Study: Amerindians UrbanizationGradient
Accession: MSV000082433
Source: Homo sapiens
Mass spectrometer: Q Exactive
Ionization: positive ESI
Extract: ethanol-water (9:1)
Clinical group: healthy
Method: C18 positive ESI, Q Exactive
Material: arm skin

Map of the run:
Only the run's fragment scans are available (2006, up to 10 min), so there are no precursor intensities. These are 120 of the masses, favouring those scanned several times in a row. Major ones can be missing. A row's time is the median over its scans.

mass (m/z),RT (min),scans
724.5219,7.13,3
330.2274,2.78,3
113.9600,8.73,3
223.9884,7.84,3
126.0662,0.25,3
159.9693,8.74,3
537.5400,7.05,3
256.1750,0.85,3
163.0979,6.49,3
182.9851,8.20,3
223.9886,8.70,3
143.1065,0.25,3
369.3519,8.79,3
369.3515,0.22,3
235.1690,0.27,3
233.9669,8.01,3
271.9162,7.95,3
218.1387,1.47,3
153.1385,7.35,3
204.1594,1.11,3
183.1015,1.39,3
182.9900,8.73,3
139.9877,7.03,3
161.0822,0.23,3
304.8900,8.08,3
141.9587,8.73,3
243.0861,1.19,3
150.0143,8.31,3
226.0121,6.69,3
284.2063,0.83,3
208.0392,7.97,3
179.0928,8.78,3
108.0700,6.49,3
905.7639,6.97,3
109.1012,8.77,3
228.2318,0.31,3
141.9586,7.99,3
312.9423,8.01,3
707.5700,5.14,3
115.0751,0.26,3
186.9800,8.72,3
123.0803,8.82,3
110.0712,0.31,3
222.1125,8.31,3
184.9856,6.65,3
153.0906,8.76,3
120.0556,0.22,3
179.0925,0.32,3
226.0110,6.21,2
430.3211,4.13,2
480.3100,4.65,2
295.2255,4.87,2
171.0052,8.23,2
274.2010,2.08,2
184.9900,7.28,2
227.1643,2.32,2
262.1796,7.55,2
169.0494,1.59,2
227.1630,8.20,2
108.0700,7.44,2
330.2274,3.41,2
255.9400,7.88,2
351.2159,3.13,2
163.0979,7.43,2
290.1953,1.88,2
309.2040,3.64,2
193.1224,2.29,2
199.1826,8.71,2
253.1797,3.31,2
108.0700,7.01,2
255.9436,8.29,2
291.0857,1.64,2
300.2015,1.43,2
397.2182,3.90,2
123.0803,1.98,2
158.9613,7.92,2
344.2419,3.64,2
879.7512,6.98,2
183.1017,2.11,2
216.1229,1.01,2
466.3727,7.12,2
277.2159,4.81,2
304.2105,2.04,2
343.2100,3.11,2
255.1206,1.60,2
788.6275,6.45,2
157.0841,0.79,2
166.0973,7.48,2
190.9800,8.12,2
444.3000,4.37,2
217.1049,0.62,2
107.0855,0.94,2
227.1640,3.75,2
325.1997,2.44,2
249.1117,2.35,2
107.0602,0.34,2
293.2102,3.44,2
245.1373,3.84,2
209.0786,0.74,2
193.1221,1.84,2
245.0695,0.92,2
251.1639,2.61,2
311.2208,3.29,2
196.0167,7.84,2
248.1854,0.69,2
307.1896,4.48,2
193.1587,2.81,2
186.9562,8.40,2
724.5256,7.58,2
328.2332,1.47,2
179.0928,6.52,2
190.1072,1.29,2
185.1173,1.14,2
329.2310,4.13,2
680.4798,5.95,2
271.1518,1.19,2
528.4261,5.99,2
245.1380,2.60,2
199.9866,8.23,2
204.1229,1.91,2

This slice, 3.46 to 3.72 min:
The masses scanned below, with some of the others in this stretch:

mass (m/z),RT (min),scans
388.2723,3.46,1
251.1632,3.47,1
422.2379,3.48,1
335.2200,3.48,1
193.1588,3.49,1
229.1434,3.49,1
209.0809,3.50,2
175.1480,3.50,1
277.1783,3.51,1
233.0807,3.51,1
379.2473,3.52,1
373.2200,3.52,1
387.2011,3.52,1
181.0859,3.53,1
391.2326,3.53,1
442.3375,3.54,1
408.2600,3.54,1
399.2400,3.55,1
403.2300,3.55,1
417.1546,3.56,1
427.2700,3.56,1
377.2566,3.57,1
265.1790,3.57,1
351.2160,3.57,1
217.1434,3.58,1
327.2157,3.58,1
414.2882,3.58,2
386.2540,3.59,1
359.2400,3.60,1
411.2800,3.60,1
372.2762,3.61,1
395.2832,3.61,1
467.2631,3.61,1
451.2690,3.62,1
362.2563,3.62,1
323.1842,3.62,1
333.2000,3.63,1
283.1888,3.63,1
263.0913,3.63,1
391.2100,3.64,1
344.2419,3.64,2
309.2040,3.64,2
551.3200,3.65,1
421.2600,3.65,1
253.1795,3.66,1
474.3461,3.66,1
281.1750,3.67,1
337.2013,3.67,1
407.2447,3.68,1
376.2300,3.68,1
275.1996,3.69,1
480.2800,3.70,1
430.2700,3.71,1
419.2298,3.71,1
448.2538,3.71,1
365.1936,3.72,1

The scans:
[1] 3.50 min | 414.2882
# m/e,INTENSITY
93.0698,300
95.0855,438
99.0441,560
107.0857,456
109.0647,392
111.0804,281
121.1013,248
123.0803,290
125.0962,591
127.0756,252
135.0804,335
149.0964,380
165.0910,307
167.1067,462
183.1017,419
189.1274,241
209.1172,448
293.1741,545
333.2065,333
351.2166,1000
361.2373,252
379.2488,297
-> Small ions: 149.0964 C10H13O+, 127.0756 C7H11O2+, 107.0857 C8H11+, 95.0855 C7H11+, 93.0698 C7H9+.

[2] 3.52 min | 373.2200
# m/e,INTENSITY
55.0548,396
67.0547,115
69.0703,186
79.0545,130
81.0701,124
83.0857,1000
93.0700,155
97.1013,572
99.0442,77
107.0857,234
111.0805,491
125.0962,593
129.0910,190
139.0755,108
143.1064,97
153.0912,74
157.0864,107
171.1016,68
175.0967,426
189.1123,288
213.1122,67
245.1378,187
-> Tentative composition C19H33O7+. (p = 0.88).
Peak assignments:
245.1378 = C12H21O5+
213.1122 = C11H17O4+
189.1123 = C9H17O4+
175.0967 = C8H15O4+
171.1016 = C9H15O3+
157.0864 = C8H13O3+
153.0912 = C9H13O2+
143.1064 = C8H15O2+
139.0755 = C8H11O2+
129.0910 = C7H13O2+
111.0805 = C7H11O+
107.0857 = C8H11+
99.0442 = C5H7O2+
97.1013 = C7H13+
93.0700 = C7H9+
83.0857 = C6H11+
81.0701 = C6H9+
79.0545 = C6H7+
69.0703 = C5H9+
67.0547 = C5H7+
55.0548 = C4H7+

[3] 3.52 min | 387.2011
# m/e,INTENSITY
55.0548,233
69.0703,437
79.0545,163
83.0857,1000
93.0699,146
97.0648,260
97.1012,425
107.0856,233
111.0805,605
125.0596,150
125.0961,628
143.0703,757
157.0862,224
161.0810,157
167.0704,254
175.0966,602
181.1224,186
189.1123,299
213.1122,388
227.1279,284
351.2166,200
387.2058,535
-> Candidate ion formulas, none certain: C19H31O8+, score 0.77. If C19H31O8+: fragments: 227.1279 C12H19O4+, 213.1122 C11H17O4+, 189.1123 C9H17O4+, 181.1224 C11H17O2+, 175.0966 C8H15O4+, 167.0704 C9H11O3+, 161.0810 C7H13O4+, 157.0862 C8H13O3+, 143.0703 C7H11O3+, 125.0596 C7H9O2+, 111.0805 C7H11O+, 107.0856 C8H11+, 97.1012 C7H13+, 97.0648 C6H9O+, 93.0699 C7H9+, 83.0857 C6H11+, 79.0545 C6H7+, 69.0703 C5H9+, 55.0548 C4H7+.

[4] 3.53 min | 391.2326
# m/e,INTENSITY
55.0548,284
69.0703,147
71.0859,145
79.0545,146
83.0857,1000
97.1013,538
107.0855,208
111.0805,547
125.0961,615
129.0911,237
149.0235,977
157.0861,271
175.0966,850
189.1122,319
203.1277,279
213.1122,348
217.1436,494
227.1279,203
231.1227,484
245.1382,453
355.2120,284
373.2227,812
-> Tentative composition C19H35O8+.
Peak assignments:
373.2227 = C19H33O7+ (loss of H2O)
355.2120 = C19H31O6+ (loss of 2 H2O)
245.1382 = C12H21O5+
231.1227 = C11H19O5+
227.1279 = C12H19O4+
217.1436 = C11H21O4+
213.1122 = C11H17O4+
203.1277 = C10H19O4+
189.1122 = C9H17O4+
175.0966 = C8H15O4+
157.0861 = C8H13O3+
149.0235 = C8H5O3+
129.0911 = C7H13O2+
111.0805 = C7H11O+
107.0855 = C8H11+
97.1013 = C7H13+
83.0857 = C6H11+
79.0545 = C6H7+
71.0859 = C5H11+
69.0703 = C5H9+
55.0548 = C4H7+

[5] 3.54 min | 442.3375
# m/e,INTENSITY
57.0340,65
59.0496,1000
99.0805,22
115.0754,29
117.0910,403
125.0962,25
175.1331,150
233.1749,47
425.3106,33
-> [M+NH4]+ of C21H44O8, probably PPG (7), CC(O)COC(C)COC(C)COC(C)COC(C)COC(C)COC(C)CO. (p = 0.85). Class: Organooxygen compounds.
Peak assignments:
233.1749 = C12H25O4+
175.1331 = C9H19O3+
117.0910 = C6H13O2+
59.0496 = C3H7O+
57.0340 = C3H5O+
Ranked candidates for C21H44O8 [M+NH4]+:
0.85 PPG (7), CC(O)COC(C)COC(C)COC(C)COC(C)COC(C)COC(C)CO
0.03 CC(O)COCC(C)OCC(C)OCC(C)OCC(C)OCC(C)OCC(C)O
0.12 other

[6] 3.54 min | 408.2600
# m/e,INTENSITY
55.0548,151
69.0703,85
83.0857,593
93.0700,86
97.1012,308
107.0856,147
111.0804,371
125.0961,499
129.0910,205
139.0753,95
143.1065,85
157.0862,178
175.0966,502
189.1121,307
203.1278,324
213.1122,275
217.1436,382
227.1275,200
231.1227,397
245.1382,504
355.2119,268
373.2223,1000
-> Tentative composition C19H38NO8+.
Peak assignments:
373.2223 = C19H33O7+ (loss of H2O + NH3)
355.2119 = C19H31O6+ (loss of 2 H2O + NH3)
245.1382 = C12H21O5+
231.1227 = C11H19O5+
217.1436 = C11H21O4+
213.1122 = C11H17O4+
203.1278 = C10H19O4+
189.1121 = C9H17O4+
175.0966 = C8H15O4+
157.0862 = C8H13O3+
143.1065 = C8H15O2+
139.0753 = C8H11O2+
129.0910 = C7H13O2+
111.0804 = C7H11O+
107.0856 = C8H11+
97.1012 = C7H13+
93.0700 = C7H9+
83.0857 = C6H11+
69.0703 = C5H9+
55.0548 = C4H7+

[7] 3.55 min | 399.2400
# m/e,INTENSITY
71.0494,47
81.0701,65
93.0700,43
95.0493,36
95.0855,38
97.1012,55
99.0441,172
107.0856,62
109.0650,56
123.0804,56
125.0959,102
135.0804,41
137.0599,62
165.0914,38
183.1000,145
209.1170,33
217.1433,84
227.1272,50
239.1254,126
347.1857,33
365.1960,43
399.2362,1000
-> Ion C21H35O7+, likely [M+H]+ of C21H34O7; structure open. (p = 0.70).
Peak assignments:
399.2362 = C21H35O7+ precursor
365.1960 = C20H29O6+
347.1857 = C20H27O5+
227.1272 = C12H19O4+
217.1433 = C11H21O4+
209.1170 = C12H17O3+
165.0914 = C10H13O2+
137.0599 = C8H9O2+
135.0804 = C9H11O+
109.0650 = C7H9O+
107.0856 = C8H11+
99.0441 = C5H7O2+
97.1012 = C7H13+
95.0855 = C7H11+
95.0493 = C6H7O+
93.0700 = C7H9+
81.0701 = C6H9+
71.0494 = C4H7O+

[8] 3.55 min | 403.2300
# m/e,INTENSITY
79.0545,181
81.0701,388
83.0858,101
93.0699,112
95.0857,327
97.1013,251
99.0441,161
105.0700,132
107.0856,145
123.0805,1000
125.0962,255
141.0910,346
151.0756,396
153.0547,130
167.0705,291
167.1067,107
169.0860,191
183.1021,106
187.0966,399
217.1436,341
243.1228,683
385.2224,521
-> Small ions: 107.0856 C8H11+, 105.0700 C8H9+, 97.1013 C7H13+, 95.0857 C7H11+, 93.0699 C7H9+, 83.0858 C6H11+, 81.0701 C6H9+, 79.0545 C6H7+.

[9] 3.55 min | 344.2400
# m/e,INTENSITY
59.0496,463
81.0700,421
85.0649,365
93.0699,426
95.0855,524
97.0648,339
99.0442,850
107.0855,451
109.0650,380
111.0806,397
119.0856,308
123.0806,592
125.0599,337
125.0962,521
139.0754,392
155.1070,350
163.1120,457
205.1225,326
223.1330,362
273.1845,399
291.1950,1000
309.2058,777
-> Small ions: 125.0599 C7H9O2+, 119.0856 C9H11+, 111.0806 C7H11O+, 109.0650 C7H9O+, 107.0855 C8H11+, 95.0855 C7H11+, 93.0699 C7H9+, 85.0649 C5H9O+, 81.0700 C6H9+, 59.0496 C3H7O+.

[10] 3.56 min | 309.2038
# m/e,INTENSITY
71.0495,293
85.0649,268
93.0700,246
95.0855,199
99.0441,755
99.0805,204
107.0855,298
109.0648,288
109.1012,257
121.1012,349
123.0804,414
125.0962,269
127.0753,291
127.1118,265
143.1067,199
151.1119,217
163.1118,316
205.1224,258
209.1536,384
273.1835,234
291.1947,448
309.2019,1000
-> Losses from the precursor: H2O to 291.1947, 2 H2O to 273.1835. Small ions: 109.1012 C8H13+, 107.0855 C8H11+, 95.0855 C7H11+, 93.0700 C7H9+, 85.0649 C5H9O+, 71.0495 C4H7O+. Candidate ion formulas, none certain: C16H30NaO4+, score 0.27.

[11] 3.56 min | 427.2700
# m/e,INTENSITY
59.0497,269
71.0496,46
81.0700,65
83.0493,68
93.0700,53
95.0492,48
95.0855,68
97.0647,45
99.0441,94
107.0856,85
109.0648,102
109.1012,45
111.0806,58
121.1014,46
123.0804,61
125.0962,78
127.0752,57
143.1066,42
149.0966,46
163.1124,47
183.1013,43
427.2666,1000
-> Candidate ion formulas, none certain: C23H39O7+, score 0.52. If C23H39O7+: fragments: 183.1013 C10H15O3+, 163.1124 C11H15O+, 149.0966 C10H13O+, 143.1066 C8H15O2+, 127.0752 C7H11O2+, 111.0806 C7H11O+, 109.1012 C8H13+, 109.0648 C7H9O+, 107.0856 C8H11+, 99.0441 C5H7O2+, 97.0647 C6H9O+, 95.0855 C7H11+, 95.0492 C6H7O+, 93.0700 C7H9+, 83.0493 C5H7O+, 81.0700 C6H9+, 71.0496 C4H7O+, 59.0497 C3H7O+. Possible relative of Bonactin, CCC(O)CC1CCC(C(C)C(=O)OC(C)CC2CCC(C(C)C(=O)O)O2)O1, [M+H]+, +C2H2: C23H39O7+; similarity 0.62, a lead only.

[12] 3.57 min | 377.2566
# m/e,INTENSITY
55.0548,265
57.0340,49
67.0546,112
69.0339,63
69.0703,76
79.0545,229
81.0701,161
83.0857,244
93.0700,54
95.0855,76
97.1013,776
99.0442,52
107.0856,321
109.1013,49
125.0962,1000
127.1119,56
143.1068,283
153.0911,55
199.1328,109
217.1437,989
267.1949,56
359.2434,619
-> Small ions: 127.1119 C8H15O+, 107.0856 C8H11+, 99.0442 C5H7O2+, 97.1013 C7H13+, 95.0855 C7H11+, 93.0700 C7H9+, 83.0857 C6H11+, 81.0701 C6H9+, 79.0545 C6H7+, 69.0703 C5H9+, 69.0339 C4H5O+, 67.0546 C5H7+, 55.0548 C4H7+. Candidate ion formulas, none certain: C20H33N4O3+, score 0.47.

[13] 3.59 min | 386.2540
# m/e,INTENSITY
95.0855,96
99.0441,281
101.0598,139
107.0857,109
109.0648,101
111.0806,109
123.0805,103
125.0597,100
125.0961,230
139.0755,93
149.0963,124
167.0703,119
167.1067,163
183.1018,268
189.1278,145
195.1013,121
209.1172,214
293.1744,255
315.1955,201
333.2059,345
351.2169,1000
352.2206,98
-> Tentative composition C20H36NO6+. (p = 0.85).
Peak assignments:
351.2169 = C20H31O5+ (loss of H2O + NH3)
333.2059 = C20H29O4+ (loss of 2 H2O + NH3)
315.1955 = C20H27O3+
293.1744 = C17H25O4+
209.1172 = C12H17O3+
195.1013 = C11H15O3+
189.1278 = C13H17O+
183.1018 = C10H15O3+
167.1067 = C10H15O2+
167.0703 = C9H11O3+
149.0963 = C10H13O+
139.0755 = C8H11O2+
125.0597 = C7H9O2+
111.0806 = C7H11O+
109.0648 = C7H9O+
107.0857 = C8H11+
101.0598 = C5H9O2+
99.0441 = C5H7O2+
95.0855 = C7H11+

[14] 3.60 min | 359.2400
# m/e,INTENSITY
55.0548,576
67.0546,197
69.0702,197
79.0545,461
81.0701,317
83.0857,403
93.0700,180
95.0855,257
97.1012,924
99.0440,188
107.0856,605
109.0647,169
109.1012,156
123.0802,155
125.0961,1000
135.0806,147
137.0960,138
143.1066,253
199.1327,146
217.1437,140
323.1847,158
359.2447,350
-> Tentative composition C19H35O6+. (p = 0.74).
Peak assignments:
359.2447 = C19H35O6+ precursor
217.1437 = C11H21O4+
199.1327 = C11H19O3+
143.1066 = C8H15O2+
137.0960 = C9H13O+
135.0806 = C9H11O+
109.1012 = C8H13+
109.0647 = C7H9O+
107.0856 = C8H11+
99.0440 = C5H7O2+
97.1012 = C7H13+
95.0855 = C7H11+
93.0700 = C7H9+
83.0857 = C6H11+
81.0701 = C6H9+
79.0545 = C6H7+
69.0702 = C5H9+
67.0546 = C5H7+
55.0548 = C4H7+

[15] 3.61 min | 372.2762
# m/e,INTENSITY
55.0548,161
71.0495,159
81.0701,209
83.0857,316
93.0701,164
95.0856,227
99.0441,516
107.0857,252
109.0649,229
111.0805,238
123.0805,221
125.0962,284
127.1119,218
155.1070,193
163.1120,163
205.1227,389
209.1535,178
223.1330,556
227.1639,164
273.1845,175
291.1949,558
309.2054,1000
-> Tentative composition C20H38NO5+. This scan alone may not settle the call. (p = 0.72).
Peak assignments:
309.2054 = C18H29O4+
291.1949 = C18H27O3+
273.1845 = C18H25O2+
227.1639 = C13H23O3+
209.1535 = C13H21O2+
163.1120 = C11H15O+
155.1070 = C9H15O2+
127.1119 = C8H15O+
111.0805 = C7H11O+
109.0649 = C7H9O+
107.0857 = C8H11+
99.0441 = C5H7O2+
95.0856 = C7H11+
93.0701 = C7H9+
83.0857 = C6H11+
81.0701 = C6H9+
71.0495 = C4H7O+
55.0548 = C4H7+

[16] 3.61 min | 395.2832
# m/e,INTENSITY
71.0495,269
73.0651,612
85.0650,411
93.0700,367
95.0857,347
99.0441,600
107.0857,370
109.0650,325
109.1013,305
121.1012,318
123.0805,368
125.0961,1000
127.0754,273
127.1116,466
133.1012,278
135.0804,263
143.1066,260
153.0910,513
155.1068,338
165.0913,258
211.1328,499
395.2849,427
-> Small ions: 155.1068 C9H15O2+, 109.1013 C8H13+, 109.0650 C7H9O+, 107.0857 C8H11+, 95.0857 C7H11+, 93.0700 C7H9+, 85.0650 C5H9O+, 73.0651 C4H9O+, 71.0495 C4H7O+. Candidate ion formulas, none certain: C20H43O5S+, score 0.09.

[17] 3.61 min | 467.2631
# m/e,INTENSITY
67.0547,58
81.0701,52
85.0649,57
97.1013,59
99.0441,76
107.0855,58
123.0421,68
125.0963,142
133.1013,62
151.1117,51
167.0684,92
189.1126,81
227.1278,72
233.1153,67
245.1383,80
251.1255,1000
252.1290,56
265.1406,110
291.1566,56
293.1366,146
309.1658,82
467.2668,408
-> Small ions: 107.0855 C8H11+, 97.1013 C7H13+, 85.0649 C5H9O+, 81.0701 C6H9+, 67.0547 C5H7+.

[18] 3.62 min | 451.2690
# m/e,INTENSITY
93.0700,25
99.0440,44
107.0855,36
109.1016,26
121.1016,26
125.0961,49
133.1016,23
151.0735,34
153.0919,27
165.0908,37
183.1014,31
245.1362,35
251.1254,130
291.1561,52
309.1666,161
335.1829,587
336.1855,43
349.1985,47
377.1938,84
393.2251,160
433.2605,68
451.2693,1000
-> Tentative composition C25H39O7+. This scan alone may not settle the call.

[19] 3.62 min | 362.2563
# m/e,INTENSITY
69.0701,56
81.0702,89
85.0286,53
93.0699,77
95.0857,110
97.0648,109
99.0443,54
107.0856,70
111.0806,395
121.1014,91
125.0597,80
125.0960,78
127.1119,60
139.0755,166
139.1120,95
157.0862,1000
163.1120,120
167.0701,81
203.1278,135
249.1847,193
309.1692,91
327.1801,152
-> Ion C18H36NO6+, likely [M+NH4]+ of C18H32O6; structure open. (p = 0.75).
Peak assignments:
249.1847 = C16H25O2+
203.1278 = C10H19O4+
167.0701 = C9H11O3+
163.1120 = C11H15O+
157.0862 = C8H13O3+
139.1120 = C9H15O+
139.0755 = C8H11O2+
127.1119 = C8H15O+
125.0597 = C7H9O2+
111.0806 = C7H11O+
107.0856 = C8H11+
99.0443 = C5H7O2+
97.0648 = C6H9O+
95.0857 = C7H11+
93.0699 = C7H9+
85.0286 = C4H5O2+
81.0702 = C6H9+
69.0701 = C5H9+

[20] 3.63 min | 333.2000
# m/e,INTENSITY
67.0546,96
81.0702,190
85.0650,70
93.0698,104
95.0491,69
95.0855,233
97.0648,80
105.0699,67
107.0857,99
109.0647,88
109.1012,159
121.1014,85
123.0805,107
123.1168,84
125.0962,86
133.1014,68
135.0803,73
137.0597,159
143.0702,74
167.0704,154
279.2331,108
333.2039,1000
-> Small ions: 123.1168 C9H15+, 109.1012 C8H13+, 107.0857 C8H11+, 105.0699 C8H9+, 95.0855 C7H11+, 93.0698 C7H9+, 85.0650 C5H9O+, 81.0702 C6H9+, 67.0546 C5H7+. Candidate ion formulas, none certain: C15H29N2O6+, score 0.10.

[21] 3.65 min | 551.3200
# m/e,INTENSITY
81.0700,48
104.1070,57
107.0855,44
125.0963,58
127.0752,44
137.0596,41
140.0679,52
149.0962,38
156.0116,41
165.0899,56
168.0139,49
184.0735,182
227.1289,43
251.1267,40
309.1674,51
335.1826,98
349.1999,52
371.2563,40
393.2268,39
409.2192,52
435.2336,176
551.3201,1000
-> Losses from the precursor: C6H12O6 to 371.2563. Small ions: 107.0855 C8H11+, 104.1070 C5H14NO+, 81.0700 C6H9+. Often a marker: 104.1070 (choline); isomers are possible.

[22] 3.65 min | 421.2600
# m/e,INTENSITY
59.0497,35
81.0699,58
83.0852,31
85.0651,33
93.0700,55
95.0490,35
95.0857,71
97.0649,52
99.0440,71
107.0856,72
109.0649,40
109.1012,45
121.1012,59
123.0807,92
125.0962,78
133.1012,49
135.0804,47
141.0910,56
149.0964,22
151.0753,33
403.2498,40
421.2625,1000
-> Losses from the precursor: H2O to 403.2498. Small ions: 149.0964 C10H13O+, 109.1012 C8H13+, 107.0856 C8H11+, 95.0857 C7H11+, 93.0700 C7H9+, 85.0651 C5H9O+, 83.0852 C6H11+, 81.0699 C6H9+, 59.0497 C3H7O+. Candidate ion formulas, none certain: C24H37O6+, score 0.50; C25H33N4O2+, score 0.42. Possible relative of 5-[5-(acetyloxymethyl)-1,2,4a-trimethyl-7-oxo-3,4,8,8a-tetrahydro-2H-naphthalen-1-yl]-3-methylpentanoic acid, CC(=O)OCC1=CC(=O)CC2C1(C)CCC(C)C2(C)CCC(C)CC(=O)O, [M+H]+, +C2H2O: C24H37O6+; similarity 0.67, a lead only.

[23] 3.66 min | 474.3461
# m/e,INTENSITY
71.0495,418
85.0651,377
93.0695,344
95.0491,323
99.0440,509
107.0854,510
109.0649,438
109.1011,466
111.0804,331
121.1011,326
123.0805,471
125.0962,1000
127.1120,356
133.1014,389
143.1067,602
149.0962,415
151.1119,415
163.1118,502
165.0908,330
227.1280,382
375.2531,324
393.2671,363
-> Tentative composition C31H44N3O+. Possibly formed in the source. (p = 0.56).
Peak assignments:
165.0908 = C8H11N3O+•
163.1118 = C11H15O+
151.1119 = C10H15O+
149.0962 = C10H13O+
127.1120 = C8H15O+
111.0804 = C7H11O+
109.1011 = C8H13+
109.0649 = C7H9O+
107.0854 = C8H11+
95.0491 = C6H7O+
93.0695 = C7H9+
85.0651 = C5H9O+
71.0495 = C4H7O+

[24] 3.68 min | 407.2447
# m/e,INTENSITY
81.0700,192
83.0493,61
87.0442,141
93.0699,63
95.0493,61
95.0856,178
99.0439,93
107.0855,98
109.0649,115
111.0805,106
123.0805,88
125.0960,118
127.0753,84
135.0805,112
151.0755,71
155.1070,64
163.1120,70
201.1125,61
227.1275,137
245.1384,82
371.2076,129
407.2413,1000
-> Small ions: 163.1120 C11H15O+, 155.1070 C9H15O2+, 107.0855 C8H11+, 95.0856 C7H11+, 95.0493 C6H7O+, 93.0699 C7H9+, 87.0442 C4H7O2+, 83.0493 C5H7O+, 81.0700 C6H9+. Candidate ion formulas, none certain: C23H35O6+, score 0.48.

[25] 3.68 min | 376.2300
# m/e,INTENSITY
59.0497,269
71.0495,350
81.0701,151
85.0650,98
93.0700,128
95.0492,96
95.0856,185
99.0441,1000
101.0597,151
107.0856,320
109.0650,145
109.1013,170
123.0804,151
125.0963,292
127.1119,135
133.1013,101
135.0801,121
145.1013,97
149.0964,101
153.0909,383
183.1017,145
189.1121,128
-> Candidate ion formulas, none certain: C16H35NNaO7+, score 0.75; C22H34NO2S+, score 0.24. Top candidate: [M+Na]+ of C16H35NO7. If C16H35NNaO7+: peaks explained: 189.1121 C9H17O4+, 183.1017 C10H15O3+, 153.0909 C9H13O2+, 149.0964 C10H13O+, 145.1013 C11H13+, 135.0801 C9H11O+, 127.1119 C8H15O+, 109.1013 C8H13+, 109.0650 C7H9O+, 107.0856 C8H11+, 101.0597 C5H9O2+, 99.0441 C5H7O2+, 95.0856 C7H11+, 95.0492 C6H7O+, 93.0700 C7H9+, 85.0650 C5H9O+, 81.0701 C6H9+, 71.0495 C4H7O+, 59.0497 C3H7O+.

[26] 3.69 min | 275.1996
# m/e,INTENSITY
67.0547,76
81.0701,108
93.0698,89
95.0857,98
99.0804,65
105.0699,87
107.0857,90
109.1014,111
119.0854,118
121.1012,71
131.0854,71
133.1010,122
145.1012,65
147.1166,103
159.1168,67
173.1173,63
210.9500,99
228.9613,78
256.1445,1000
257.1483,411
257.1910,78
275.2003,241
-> Composition C18H27O2+; not identified further. Much of the strong signal is not assigned to this ion.

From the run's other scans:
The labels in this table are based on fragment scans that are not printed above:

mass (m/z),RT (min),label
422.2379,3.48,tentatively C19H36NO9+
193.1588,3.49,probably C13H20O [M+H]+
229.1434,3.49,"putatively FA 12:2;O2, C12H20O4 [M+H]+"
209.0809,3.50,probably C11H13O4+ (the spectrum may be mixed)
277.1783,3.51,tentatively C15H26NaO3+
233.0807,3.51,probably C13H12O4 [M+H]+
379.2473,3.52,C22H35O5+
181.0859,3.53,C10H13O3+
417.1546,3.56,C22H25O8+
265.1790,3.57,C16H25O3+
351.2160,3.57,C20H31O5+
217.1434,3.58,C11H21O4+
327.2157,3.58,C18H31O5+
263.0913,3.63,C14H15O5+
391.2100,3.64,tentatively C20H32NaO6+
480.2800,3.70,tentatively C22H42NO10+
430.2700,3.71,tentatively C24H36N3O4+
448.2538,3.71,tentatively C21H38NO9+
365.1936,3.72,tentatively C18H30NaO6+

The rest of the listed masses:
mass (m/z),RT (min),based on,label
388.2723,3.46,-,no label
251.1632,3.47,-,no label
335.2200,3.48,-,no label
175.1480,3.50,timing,probably [M+H-H2O]+ of the molecule that gives 193.1588 (C13H20O)
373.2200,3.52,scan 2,tentatively C19H33O7+
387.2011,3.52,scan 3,no label
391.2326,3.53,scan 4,tentatively C19H35O8+
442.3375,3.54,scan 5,"likely PPG (7), C21H44O8 [M+NH4]+, usually a lab contaminant"
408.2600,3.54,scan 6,tentatively C19H38NO8+
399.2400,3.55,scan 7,probably C21H34O7 [M+H]+
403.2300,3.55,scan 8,no label
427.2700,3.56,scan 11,no label
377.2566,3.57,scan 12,no label
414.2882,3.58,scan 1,no label
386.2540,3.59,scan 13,tentatively C20H36NO6+
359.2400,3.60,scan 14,tentatively C19H35O6+
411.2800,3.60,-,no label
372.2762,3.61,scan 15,tentatively C20H38NO5+
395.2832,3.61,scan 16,no label
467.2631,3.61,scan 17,no label
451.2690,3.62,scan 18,tentatively C25H39O7+
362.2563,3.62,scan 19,probably C18H32O6 [M+NH4]+
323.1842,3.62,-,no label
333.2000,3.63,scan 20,no label
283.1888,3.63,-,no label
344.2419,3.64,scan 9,no label
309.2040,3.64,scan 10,no label
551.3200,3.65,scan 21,no label
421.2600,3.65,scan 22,no label
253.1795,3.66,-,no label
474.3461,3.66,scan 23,tentatively C31H44N3O+
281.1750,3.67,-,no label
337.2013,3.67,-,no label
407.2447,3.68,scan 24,no label
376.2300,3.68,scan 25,no label
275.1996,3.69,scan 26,probably C18H27O2+ (the spectrum may be mixed)
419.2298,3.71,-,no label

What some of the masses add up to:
- At 3.49 min, 2 masses probably come from one molecule, C13H20O: 193.1588 [M+H]+ and 175.1480 [M+H-H2O]+.